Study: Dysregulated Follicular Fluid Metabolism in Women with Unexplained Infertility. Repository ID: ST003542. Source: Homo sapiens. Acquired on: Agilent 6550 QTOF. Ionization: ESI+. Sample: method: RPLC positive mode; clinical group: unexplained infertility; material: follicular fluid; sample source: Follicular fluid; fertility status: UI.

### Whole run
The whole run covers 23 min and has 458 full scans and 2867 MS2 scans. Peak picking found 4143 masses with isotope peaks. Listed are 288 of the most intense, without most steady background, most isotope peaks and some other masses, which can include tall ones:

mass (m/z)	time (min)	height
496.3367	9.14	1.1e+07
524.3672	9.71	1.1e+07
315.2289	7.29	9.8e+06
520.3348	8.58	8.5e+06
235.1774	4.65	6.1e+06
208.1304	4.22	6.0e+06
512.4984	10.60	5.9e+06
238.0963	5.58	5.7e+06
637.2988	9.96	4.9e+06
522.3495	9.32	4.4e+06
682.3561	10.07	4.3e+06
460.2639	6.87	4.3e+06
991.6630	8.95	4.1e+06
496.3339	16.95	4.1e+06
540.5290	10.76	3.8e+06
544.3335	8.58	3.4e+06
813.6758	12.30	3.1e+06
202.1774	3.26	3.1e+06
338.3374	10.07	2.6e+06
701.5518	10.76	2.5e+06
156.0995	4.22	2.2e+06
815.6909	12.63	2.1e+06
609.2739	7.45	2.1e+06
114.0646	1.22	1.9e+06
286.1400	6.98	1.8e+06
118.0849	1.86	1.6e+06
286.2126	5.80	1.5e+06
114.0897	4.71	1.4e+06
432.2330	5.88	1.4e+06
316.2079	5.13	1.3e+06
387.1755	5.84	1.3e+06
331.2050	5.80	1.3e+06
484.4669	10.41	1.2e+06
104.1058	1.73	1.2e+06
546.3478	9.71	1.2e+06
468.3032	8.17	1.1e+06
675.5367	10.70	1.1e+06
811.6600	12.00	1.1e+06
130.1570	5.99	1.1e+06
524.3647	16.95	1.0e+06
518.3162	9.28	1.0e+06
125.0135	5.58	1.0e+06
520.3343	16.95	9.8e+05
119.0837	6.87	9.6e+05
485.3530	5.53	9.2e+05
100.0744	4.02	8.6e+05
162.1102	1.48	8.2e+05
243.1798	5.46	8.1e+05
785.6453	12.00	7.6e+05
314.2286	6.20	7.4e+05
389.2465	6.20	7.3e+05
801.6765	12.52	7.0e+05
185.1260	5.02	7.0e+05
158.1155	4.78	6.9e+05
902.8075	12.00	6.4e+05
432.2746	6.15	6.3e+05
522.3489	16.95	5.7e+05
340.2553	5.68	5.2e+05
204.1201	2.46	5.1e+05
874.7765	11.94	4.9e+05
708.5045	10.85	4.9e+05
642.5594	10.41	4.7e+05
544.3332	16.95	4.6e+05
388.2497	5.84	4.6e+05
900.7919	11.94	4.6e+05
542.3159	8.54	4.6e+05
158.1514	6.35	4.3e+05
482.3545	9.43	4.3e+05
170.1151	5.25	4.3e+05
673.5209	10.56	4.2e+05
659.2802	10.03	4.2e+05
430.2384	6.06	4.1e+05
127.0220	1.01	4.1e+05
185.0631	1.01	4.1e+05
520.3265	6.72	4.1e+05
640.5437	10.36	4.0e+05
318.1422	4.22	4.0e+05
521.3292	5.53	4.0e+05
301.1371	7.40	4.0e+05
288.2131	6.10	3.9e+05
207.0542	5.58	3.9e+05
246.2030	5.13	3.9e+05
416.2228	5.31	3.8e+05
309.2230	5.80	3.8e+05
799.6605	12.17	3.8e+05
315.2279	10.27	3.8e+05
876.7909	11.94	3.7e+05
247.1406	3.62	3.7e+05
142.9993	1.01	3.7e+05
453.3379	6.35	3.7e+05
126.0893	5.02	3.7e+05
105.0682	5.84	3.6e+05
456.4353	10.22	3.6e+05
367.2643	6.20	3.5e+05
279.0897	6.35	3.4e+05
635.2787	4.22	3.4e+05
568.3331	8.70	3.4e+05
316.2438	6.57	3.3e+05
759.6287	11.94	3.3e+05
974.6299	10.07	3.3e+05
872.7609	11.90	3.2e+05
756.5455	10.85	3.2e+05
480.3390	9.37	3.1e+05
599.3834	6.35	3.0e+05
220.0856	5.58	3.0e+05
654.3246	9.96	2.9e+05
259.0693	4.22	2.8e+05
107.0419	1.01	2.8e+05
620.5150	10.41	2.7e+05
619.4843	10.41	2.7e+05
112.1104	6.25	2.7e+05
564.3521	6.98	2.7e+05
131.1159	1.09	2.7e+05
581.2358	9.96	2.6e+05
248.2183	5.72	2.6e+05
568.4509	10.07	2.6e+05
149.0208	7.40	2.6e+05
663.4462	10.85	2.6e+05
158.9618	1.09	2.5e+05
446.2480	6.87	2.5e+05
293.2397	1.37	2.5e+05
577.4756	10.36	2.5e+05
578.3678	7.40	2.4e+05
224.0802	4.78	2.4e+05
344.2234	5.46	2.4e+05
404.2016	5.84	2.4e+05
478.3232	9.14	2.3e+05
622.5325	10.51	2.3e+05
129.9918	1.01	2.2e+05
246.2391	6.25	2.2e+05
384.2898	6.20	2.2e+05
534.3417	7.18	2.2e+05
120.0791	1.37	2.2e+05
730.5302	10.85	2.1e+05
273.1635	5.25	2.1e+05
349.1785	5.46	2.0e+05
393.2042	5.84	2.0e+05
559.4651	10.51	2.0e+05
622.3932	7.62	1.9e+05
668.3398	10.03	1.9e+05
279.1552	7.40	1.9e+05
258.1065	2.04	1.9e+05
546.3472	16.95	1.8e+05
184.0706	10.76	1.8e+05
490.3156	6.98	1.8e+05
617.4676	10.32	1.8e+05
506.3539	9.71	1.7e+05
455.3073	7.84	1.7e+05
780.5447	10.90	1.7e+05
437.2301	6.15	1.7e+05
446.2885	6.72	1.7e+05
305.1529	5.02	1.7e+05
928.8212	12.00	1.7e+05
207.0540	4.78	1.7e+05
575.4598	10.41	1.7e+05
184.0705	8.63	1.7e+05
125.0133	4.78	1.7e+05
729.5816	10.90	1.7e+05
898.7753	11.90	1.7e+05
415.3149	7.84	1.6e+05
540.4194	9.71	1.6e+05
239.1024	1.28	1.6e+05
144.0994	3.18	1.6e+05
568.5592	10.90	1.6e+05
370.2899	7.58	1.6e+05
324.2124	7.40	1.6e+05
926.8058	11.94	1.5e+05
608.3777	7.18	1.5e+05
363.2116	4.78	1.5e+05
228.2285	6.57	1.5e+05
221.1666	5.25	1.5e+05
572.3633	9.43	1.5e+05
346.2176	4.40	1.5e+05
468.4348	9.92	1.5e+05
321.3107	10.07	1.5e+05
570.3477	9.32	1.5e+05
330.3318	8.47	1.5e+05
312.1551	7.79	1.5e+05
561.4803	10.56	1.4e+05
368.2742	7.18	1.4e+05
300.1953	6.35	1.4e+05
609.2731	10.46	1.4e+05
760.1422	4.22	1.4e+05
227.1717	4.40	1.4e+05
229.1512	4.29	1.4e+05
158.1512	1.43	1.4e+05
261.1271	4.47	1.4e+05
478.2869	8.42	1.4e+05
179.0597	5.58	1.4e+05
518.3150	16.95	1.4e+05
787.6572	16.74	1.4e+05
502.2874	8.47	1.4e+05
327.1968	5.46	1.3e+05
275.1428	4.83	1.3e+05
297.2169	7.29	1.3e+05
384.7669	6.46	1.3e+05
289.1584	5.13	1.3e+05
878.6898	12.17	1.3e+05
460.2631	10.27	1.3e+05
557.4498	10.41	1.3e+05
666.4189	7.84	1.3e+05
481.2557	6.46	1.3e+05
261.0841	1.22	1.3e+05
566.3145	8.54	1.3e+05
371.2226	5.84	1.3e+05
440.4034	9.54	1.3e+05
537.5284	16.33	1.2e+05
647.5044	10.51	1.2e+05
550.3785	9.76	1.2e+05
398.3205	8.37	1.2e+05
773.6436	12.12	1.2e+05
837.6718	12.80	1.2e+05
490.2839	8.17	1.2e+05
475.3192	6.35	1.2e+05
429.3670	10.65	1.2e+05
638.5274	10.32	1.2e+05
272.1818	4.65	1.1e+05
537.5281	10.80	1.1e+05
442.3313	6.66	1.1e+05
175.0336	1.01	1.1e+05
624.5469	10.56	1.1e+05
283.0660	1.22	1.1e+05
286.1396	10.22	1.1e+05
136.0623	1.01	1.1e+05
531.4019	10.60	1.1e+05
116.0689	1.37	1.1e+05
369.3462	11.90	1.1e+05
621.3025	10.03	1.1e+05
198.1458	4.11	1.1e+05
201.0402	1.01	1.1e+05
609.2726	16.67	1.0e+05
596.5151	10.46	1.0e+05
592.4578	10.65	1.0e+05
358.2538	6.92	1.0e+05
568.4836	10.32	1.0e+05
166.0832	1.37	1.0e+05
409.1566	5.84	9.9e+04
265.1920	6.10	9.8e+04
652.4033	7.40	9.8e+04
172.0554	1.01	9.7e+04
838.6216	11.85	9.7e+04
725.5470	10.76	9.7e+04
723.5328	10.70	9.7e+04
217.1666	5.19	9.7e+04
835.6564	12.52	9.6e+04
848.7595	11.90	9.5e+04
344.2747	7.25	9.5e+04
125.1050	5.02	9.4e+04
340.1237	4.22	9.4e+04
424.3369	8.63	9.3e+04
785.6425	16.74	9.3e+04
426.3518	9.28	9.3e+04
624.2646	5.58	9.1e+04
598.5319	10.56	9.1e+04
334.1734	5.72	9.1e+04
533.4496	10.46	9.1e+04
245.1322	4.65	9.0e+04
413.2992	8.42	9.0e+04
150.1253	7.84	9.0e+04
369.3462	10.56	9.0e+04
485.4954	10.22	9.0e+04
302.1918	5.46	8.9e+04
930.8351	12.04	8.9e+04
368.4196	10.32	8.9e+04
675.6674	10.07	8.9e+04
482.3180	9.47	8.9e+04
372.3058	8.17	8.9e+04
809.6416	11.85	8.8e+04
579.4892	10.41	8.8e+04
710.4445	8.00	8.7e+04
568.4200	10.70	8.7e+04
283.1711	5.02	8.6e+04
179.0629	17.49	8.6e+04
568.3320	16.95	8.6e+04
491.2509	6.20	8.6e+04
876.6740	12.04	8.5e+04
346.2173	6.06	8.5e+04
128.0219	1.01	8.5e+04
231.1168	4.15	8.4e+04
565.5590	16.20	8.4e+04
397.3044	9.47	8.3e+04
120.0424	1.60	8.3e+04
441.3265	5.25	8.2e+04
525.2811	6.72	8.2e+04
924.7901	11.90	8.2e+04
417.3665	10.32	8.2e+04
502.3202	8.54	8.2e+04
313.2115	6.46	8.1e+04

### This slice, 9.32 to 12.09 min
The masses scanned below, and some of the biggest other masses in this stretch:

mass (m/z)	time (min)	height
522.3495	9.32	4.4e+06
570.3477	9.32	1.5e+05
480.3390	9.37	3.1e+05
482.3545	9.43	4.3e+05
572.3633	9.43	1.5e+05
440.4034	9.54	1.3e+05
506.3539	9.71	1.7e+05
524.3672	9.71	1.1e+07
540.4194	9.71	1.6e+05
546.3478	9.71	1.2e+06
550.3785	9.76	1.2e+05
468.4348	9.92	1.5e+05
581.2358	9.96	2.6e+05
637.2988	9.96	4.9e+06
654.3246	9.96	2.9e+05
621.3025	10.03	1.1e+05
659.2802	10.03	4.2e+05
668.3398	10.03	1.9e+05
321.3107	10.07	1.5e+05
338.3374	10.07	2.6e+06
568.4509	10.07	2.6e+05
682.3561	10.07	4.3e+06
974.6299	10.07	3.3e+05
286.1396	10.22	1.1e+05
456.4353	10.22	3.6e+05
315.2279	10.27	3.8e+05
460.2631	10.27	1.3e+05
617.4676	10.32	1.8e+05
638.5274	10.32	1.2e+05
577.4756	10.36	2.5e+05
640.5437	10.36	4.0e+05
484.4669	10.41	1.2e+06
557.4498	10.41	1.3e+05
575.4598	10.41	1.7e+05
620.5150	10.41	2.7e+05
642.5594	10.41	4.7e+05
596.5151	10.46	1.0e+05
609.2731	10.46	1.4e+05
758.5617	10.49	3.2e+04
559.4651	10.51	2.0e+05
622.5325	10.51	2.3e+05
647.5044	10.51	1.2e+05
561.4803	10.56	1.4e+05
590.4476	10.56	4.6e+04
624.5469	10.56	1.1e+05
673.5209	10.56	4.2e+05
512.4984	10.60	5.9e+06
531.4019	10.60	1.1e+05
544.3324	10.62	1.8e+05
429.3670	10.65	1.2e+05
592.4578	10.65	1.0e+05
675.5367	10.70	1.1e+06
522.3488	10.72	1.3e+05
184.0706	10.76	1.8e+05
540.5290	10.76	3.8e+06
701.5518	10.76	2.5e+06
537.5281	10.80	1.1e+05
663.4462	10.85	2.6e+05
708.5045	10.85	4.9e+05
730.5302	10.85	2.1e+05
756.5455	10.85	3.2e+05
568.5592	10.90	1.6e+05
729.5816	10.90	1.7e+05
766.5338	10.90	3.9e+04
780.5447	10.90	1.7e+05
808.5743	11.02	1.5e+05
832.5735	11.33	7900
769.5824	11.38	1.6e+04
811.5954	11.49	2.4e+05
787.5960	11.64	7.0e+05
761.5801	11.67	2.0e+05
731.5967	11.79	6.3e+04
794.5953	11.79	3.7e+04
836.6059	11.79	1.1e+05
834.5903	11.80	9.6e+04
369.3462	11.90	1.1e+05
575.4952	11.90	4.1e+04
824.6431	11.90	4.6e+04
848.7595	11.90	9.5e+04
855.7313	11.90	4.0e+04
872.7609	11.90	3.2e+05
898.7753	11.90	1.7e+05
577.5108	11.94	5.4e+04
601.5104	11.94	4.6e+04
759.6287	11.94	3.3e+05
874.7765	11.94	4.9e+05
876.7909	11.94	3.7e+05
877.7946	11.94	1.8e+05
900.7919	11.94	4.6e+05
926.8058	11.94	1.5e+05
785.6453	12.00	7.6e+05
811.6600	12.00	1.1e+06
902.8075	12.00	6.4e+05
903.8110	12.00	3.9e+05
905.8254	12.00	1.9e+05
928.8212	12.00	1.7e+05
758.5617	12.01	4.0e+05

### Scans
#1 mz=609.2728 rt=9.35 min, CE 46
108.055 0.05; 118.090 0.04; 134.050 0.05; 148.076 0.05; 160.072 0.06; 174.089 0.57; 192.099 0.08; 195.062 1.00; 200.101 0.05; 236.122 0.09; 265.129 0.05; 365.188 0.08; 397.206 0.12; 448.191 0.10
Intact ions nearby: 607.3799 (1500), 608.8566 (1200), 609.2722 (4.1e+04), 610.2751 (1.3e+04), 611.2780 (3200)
Composition C33H41N2O9+; not identified further.

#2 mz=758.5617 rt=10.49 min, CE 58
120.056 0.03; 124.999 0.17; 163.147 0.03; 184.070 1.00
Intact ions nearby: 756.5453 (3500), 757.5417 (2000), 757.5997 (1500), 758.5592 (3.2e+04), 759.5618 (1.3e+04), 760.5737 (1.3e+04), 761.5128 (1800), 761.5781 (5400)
Composition C42H81NO8P+; not identified further. A better scan would help confirm this.

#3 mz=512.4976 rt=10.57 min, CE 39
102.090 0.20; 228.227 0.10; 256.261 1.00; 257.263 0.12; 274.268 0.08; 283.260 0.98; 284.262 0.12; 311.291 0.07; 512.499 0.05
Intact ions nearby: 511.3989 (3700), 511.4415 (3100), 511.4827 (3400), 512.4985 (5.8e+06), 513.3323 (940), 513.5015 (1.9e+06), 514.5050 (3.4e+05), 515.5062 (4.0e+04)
Composition C32H66NO3+; not identified further. Likely class: Fatty Acyls.
Fragment ions: 102.090: C5H12NO+; 256.261: C16H34NO+; 283.260: C18H35O2+; 311.291: C20H39O2+; 512.499: C32H66NO3+ (precursor)

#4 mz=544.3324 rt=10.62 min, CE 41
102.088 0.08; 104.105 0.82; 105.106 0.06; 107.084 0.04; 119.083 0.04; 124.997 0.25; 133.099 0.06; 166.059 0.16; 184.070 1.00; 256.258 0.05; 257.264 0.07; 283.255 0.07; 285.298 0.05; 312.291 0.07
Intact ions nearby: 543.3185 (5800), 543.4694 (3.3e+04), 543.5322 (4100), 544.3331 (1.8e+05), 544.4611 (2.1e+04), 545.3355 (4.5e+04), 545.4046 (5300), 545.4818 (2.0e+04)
Composition C26H52NNaO7P+; not identified further. This ion alone may not settle the call.
Fragment ions: 104.105: C5H14NO+; 107.084: C8H11+; 133.099: C10H13+

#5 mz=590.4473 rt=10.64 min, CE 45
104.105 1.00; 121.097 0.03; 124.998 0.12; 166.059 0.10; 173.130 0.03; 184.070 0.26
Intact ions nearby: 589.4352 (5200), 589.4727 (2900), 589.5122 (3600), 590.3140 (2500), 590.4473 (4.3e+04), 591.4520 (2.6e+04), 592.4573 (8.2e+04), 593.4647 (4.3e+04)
A weak lead: LPC O-24:2, C32H64NO6P, [M+H]+.
Fragment ions: 104.105: C5H14NO+; 124.998: C2H6O4P+

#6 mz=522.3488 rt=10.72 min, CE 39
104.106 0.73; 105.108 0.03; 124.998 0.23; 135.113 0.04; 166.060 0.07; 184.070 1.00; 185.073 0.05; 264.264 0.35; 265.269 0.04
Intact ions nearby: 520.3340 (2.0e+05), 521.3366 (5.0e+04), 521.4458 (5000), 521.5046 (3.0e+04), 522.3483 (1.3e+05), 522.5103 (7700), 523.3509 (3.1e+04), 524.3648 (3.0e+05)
Composition C26H53NO7P+; not identified further. A better scan would help confirm this.

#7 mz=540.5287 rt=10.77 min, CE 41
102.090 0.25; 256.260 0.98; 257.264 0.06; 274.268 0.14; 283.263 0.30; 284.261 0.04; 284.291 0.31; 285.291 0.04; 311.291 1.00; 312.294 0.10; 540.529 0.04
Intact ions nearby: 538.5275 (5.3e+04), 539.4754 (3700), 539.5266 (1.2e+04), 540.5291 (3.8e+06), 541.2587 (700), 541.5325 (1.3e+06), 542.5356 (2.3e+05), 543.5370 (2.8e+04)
Composition C34H70NO3+; not identified further.
Fragment ions: 102.090: C5H12NO+; 256.260: C16H34NO+; 284.291: C18H38NO+; 311.291: C20H39O2+; 540.529: C34H70NO3+ (precursor)

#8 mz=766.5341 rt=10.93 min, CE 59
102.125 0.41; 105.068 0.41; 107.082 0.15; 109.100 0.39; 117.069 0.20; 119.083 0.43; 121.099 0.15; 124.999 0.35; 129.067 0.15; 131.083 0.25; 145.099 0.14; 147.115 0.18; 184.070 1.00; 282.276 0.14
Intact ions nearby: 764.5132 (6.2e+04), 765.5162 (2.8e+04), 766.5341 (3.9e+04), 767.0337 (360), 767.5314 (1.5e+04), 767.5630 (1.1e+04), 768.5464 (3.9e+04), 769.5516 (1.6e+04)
Low-mass fragments fit 147.115 C11H15+, 145.099 C11H13+, 117.069 C9H9+, 109.100 C8H13+.

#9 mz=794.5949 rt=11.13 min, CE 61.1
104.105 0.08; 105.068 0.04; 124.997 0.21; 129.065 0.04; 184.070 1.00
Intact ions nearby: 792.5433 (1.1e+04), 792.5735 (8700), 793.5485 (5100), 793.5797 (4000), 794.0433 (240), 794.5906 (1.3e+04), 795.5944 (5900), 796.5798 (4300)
Best ion formula, uncertain: C46H83NO7P+. The selected precursor is its M+2 isotope peak.

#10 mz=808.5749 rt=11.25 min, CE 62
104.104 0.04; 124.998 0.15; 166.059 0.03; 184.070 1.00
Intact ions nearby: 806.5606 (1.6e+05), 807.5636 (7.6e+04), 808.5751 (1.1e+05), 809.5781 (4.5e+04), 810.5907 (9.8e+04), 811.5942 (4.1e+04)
Best ion formula, uncertain: C46H83NO8P+.
Fragment ions: 124.998: C2H6O4P+

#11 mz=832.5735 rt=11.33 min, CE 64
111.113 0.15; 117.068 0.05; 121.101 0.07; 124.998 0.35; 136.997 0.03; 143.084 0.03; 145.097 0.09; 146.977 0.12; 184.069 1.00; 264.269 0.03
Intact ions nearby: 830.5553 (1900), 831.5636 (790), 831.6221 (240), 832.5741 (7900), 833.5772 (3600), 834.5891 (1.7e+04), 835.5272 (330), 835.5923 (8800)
Best ion formula, uncertain: C48H83NO8P+. A better scan would help confirm this. Some main peaks are unassigned, so the spectrum may be mixed.

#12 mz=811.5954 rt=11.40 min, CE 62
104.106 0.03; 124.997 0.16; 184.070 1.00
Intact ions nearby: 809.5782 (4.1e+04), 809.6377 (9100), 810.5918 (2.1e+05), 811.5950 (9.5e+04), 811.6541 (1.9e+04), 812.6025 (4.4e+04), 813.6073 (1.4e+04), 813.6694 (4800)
Composition C46H85NO8P+; not identified further. Likely class: Glycerophospholipids. The selected precursor is its M+1 isotope peak.

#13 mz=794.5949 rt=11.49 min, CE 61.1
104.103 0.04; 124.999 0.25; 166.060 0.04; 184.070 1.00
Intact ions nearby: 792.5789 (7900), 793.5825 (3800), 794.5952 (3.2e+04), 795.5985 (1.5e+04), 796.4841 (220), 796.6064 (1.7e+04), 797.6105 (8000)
Best ion formula, uncertain: C46H83NO7P+. The selected precursor is its M+2 isotope peak.

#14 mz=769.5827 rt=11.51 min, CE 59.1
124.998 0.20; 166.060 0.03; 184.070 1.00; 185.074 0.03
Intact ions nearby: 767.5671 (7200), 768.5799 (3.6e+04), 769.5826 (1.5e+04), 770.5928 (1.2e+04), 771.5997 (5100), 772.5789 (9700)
Best ion formula, uncertain: C44H83NO7P+. The selected precursor is its M+1 isotope peak.

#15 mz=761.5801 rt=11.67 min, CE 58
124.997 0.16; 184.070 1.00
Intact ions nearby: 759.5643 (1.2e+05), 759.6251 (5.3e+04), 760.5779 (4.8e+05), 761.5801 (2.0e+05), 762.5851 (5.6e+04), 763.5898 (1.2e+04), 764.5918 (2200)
Composition C42H83NO8P+; not identified further. The selected precursor is its M+1 isotope peak.

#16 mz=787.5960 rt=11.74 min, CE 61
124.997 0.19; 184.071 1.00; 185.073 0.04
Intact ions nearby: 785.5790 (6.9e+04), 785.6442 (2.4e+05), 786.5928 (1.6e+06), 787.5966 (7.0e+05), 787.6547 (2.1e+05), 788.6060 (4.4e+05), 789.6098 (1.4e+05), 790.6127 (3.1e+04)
Composition C44H85NO8P+; not identified further. The selected precursor is its M+1 isotope peak.

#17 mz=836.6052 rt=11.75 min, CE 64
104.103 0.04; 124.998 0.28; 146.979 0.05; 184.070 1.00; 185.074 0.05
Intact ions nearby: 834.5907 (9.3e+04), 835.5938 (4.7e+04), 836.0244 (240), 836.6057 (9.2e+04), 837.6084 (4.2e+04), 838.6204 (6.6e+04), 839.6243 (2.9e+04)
Best ion formula, uncertain: C48H85NO8P+. The selected precursor is its M+2 isotope peak.

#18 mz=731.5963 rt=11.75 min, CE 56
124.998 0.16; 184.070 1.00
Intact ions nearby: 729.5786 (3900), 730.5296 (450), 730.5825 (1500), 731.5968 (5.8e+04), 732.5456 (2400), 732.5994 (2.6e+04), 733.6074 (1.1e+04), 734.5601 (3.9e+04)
Composition C41H84N2O6P+; not identified further.

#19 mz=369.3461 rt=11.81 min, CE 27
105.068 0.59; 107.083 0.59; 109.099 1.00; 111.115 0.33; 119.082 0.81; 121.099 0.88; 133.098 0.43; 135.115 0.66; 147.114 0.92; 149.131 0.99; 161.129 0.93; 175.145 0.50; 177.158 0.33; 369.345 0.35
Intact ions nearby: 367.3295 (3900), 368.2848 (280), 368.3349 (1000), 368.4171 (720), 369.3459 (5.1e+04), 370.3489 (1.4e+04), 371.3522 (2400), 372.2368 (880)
Low-mass fragments fit 149.131 C11H17+.

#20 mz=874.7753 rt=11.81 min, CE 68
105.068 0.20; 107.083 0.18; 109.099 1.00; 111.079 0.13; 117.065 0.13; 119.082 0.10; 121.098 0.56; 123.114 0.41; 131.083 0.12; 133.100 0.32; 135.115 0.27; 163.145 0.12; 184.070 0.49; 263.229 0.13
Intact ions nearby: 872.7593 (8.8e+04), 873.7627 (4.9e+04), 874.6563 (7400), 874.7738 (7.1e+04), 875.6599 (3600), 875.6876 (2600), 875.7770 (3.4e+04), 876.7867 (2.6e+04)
Low-mass fragments fit 133.100 C10H13+.

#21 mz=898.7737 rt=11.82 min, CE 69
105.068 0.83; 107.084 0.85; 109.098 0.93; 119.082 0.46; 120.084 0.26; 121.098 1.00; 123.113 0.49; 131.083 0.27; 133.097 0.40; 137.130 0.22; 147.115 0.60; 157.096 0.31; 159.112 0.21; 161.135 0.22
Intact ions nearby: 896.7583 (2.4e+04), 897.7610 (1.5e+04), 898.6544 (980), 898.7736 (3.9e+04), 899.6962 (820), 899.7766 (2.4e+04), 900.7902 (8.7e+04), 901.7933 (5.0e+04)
Composition C57H104NO6+; not identified further. A better scan would help confirm this. Some main peaks are unassigned, so the spectrum may be mixed.

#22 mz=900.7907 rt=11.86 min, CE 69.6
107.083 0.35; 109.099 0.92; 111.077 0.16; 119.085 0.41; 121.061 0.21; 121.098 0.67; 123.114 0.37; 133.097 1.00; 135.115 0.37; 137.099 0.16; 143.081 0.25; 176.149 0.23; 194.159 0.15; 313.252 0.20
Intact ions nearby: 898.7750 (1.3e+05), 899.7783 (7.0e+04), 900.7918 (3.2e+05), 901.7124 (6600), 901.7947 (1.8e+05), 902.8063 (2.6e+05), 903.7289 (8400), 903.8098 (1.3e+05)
Composition C57H106NO6+; not identified further. A better scan would help confirm this. Some main peaks are unassigned, so the spectrum may be mixed.

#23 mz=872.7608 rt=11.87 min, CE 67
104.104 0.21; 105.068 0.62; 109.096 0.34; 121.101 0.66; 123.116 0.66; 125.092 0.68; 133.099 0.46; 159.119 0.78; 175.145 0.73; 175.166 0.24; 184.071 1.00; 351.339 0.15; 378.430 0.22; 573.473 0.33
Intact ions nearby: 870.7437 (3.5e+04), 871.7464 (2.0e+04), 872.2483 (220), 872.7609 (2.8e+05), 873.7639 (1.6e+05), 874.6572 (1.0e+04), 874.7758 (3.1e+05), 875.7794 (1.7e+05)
Low-mass fragments fit 123.116 C9H15+, 121.101 C9H13+.

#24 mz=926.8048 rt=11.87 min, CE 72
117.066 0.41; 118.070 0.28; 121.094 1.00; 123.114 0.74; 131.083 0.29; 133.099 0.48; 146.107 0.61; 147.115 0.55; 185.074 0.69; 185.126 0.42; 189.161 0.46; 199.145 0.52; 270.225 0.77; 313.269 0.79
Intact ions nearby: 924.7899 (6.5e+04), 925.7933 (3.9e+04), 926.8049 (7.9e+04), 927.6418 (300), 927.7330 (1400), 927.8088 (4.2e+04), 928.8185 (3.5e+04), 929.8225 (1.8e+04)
Composition C59H108NO6+; not identified further. A better scan would help confirm this. Some main peaks are unassigned, so the spectrum may be mixed.

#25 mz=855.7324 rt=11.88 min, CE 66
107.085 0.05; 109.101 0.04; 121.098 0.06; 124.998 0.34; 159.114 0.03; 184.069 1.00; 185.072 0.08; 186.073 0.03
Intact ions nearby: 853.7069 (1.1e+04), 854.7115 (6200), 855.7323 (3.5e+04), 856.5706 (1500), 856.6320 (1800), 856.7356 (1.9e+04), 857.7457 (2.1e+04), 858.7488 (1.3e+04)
Best ion formula, uncertain: C55H99O6+. This ion alone may not settle the call. Some main peaks are unassigned, so the spectrum may be mixed.

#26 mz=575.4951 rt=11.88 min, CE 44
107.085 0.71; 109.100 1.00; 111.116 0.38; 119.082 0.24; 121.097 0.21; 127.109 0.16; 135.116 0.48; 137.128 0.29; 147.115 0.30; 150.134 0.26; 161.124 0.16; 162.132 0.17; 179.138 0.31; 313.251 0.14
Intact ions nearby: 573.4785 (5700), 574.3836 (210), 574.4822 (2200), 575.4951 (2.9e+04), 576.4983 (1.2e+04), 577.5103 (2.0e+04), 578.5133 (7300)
Low-mass fragments fit 147.115 C11H15+, 135.116 C10H15+, 111.116 C8H15+, 109.100 C8H13+, 107.085 C8H11+.

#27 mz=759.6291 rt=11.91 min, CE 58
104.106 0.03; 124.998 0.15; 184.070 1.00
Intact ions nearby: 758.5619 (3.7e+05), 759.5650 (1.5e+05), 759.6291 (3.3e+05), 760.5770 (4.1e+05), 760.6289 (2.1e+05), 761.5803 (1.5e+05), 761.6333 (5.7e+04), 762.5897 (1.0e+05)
Best ion formula, uncertain: C43H88N2O6P+. A better scan would help confirm this.

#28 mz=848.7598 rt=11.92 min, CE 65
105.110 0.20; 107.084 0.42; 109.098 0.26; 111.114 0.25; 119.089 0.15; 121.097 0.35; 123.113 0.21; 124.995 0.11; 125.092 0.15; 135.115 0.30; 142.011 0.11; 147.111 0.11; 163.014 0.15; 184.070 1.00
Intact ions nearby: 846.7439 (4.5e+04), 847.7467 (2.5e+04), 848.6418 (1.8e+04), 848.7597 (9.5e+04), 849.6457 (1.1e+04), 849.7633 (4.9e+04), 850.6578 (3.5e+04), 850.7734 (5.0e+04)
Low-mass fragments fit 147.111 C6H15N2O2+, 135.115 C10H15+, 107.084 C8H11+.

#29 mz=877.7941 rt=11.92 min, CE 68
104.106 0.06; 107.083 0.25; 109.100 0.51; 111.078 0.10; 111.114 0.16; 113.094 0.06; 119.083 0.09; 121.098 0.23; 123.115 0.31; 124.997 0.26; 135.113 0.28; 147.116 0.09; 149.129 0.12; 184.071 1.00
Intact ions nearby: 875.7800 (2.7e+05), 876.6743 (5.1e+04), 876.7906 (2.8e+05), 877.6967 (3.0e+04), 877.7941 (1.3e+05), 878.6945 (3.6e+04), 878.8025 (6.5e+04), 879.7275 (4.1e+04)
Low-mass fragments fit 147.116 C11H15+, 109.100 C8H13+, 104.106 C5H14NO+.

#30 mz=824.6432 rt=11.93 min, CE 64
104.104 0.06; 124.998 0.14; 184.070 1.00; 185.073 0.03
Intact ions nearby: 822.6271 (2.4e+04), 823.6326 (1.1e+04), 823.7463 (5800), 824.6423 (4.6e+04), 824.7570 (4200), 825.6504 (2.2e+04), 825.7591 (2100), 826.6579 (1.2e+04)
Best ion formula, uncertain: C48H89NO7P+. The selected precursor is its M+2 isotope peak.

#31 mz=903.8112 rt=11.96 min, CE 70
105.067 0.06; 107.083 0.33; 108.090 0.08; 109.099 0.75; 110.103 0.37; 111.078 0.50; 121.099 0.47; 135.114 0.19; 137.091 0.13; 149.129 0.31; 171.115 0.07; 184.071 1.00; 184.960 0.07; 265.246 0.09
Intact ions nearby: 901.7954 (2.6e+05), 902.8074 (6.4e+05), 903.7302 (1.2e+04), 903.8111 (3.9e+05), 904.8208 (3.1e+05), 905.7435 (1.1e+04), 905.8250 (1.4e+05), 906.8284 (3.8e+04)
Low-mass fragments fit 171.115 C13H15+, 121.099 C9H13+.

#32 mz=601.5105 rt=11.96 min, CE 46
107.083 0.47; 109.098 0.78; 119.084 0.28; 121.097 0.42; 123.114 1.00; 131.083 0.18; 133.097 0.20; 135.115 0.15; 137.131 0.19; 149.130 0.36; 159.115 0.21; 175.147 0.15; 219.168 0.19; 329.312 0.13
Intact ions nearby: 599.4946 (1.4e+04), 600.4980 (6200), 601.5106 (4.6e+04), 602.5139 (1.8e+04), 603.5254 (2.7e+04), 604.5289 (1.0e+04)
Best ion formula, uncertain: C39H69O4+. A better scan would help confirm this. Some main peaks are unassigned, so the spectrum may be mixed.

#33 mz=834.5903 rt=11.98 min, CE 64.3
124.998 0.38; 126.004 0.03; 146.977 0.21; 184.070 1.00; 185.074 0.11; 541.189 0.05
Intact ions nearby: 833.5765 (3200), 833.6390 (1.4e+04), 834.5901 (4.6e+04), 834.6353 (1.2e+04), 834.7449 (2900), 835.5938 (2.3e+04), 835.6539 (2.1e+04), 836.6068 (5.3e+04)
Composition C48H85NO8P+; not identified further. A better scan would help confirm this.

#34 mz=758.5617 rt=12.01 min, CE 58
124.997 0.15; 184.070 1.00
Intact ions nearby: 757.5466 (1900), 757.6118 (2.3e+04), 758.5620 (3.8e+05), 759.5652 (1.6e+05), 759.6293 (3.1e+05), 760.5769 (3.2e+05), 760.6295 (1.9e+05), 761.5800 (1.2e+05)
Composition C42H81NO8P+; not identified further. A better scan would help confirm this.

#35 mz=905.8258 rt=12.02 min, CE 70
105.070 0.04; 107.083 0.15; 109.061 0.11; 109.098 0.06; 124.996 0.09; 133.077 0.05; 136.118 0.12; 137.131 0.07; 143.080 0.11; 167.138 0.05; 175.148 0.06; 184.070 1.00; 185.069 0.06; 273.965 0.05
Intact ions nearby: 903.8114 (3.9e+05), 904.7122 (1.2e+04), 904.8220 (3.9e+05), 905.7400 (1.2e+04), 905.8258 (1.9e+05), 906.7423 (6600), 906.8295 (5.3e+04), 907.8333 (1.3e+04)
Low-mass fragments fit 143.080 C6H11N2O2+, 137.131 C10H17+.

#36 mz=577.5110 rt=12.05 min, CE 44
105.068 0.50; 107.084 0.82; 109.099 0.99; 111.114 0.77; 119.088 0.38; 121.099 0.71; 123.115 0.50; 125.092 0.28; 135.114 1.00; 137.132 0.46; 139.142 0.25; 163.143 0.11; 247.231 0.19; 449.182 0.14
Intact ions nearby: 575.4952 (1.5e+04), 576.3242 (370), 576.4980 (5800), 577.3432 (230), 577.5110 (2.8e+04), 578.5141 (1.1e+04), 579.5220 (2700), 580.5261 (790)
Best ion formula, uncertain: C37H69O4+. A better scan would help confirm this. Some main peaks are unassigned, so the spectrum may be mixed.

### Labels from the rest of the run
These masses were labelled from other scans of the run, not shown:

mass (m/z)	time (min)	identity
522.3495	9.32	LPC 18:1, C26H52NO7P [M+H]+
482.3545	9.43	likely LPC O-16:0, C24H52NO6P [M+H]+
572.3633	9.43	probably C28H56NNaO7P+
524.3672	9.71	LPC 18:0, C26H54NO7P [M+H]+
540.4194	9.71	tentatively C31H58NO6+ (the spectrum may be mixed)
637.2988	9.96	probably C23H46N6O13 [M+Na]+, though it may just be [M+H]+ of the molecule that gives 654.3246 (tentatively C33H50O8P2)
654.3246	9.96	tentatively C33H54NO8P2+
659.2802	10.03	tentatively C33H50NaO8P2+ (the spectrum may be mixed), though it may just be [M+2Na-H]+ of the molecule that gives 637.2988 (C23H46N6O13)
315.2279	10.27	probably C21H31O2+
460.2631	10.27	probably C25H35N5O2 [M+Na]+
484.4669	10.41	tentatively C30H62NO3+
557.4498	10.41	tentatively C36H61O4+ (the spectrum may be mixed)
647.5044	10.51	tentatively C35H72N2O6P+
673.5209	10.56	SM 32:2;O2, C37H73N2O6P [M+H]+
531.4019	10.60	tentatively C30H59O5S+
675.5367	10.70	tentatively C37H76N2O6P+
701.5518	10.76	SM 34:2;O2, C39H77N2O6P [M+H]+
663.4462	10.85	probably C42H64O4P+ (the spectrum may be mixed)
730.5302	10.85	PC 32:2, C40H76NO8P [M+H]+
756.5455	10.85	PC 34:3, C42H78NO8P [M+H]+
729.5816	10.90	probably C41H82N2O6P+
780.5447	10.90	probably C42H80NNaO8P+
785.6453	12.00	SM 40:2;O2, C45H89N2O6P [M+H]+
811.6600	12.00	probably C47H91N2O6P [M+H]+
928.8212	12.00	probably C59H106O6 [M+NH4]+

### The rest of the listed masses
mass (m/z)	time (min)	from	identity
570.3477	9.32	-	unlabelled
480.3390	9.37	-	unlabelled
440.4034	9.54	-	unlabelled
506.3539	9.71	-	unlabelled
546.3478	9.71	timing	probably [M+Na]+ of the molecule that gives 524.3672 (LPC 18:0)
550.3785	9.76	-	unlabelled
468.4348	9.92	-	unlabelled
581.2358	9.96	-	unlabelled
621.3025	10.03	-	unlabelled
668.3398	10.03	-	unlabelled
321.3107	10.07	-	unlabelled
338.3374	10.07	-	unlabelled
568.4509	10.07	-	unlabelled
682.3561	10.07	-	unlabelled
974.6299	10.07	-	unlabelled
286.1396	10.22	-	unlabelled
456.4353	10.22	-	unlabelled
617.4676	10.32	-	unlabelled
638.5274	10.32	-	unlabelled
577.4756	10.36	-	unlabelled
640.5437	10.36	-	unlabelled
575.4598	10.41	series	likely an ethoxylated polymer, in a series with steps of C2H4O
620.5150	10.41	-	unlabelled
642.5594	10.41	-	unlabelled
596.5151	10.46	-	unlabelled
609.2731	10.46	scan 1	probably C33H41N2O9+
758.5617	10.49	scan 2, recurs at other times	probably C42H81NO8P+ (perhaps background, or a peak's tail)
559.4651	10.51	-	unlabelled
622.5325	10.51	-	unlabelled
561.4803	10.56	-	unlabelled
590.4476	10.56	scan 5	tentatively LPC O-24:2, C32H64NO6P [M+H]+
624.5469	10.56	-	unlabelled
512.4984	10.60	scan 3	C32H66NO3+
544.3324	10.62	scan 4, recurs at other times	probably C26H52NNaO7P+ (perhaps background, or a peak's tail)
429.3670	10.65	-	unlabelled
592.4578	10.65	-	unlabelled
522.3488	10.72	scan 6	probably C26H53NO7P+
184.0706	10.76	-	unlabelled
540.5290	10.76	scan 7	C34H70NO3+
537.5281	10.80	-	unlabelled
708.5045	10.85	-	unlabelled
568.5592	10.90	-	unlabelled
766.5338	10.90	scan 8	unlabelled
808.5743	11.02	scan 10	tentatively C46H83NO8P+
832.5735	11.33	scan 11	tentatively C48H83NO8P+ (the spectrum may be mixed)
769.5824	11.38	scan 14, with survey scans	probably an isotope peak of 768.5790
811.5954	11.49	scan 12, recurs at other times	perhaps an isotope peak of C46H85NO8P+ (perhaps background, or a peak's tail)
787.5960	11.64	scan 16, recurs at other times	perhaps an isotope peak of C44H85NO8P+ (perhaps background, or a peak's tail)
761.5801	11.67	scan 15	perhaps an isotope peak of C42H83NO8P+
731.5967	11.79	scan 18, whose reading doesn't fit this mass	unlabelled
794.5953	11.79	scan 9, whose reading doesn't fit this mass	unlabelled
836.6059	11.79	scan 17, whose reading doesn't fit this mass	unlabelled
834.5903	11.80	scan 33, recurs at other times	probably C48H85NO8P+ (perhaps background, or a peak's tail)
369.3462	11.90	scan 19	unlabelled
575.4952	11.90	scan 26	unlabelled
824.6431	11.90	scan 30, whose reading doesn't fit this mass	unlabelled
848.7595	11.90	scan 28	unlabelled
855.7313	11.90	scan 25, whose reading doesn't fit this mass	unlabelled
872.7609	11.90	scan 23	unlabelled
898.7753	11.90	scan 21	probably C57H104NO6+ (the spectrum may be mixed)
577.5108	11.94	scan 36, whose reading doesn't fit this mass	unlabelled
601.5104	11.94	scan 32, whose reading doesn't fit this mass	unlabelled
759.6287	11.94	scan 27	tentatively C43H88N2O6P+
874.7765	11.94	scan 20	unlabelled
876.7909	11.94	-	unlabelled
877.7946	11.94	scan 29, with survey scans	probably an isotope peak of 876.7909
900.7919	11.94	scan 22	probably C57H106NO6+ (the spectrum may be mixed)
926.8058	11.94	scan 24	probably C59H108NO6+ (the spectrum may be mixed)
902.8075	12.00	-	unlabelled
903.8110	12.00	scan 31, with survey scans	probably an isotope peak of 902.8075
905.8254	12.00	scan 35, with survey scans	probably an isotope peak of 904.8214
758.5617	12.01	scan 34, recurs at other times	probably C42H81NO8P+ (perhaps background, or a peak's tail)

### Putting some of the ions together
- At 9.71 min, 2 masses probably come from one molecule, LPC 18:0 (C26H54NO7P): 524.3672 [M+H]+ and 546.3478 [M+Na]+.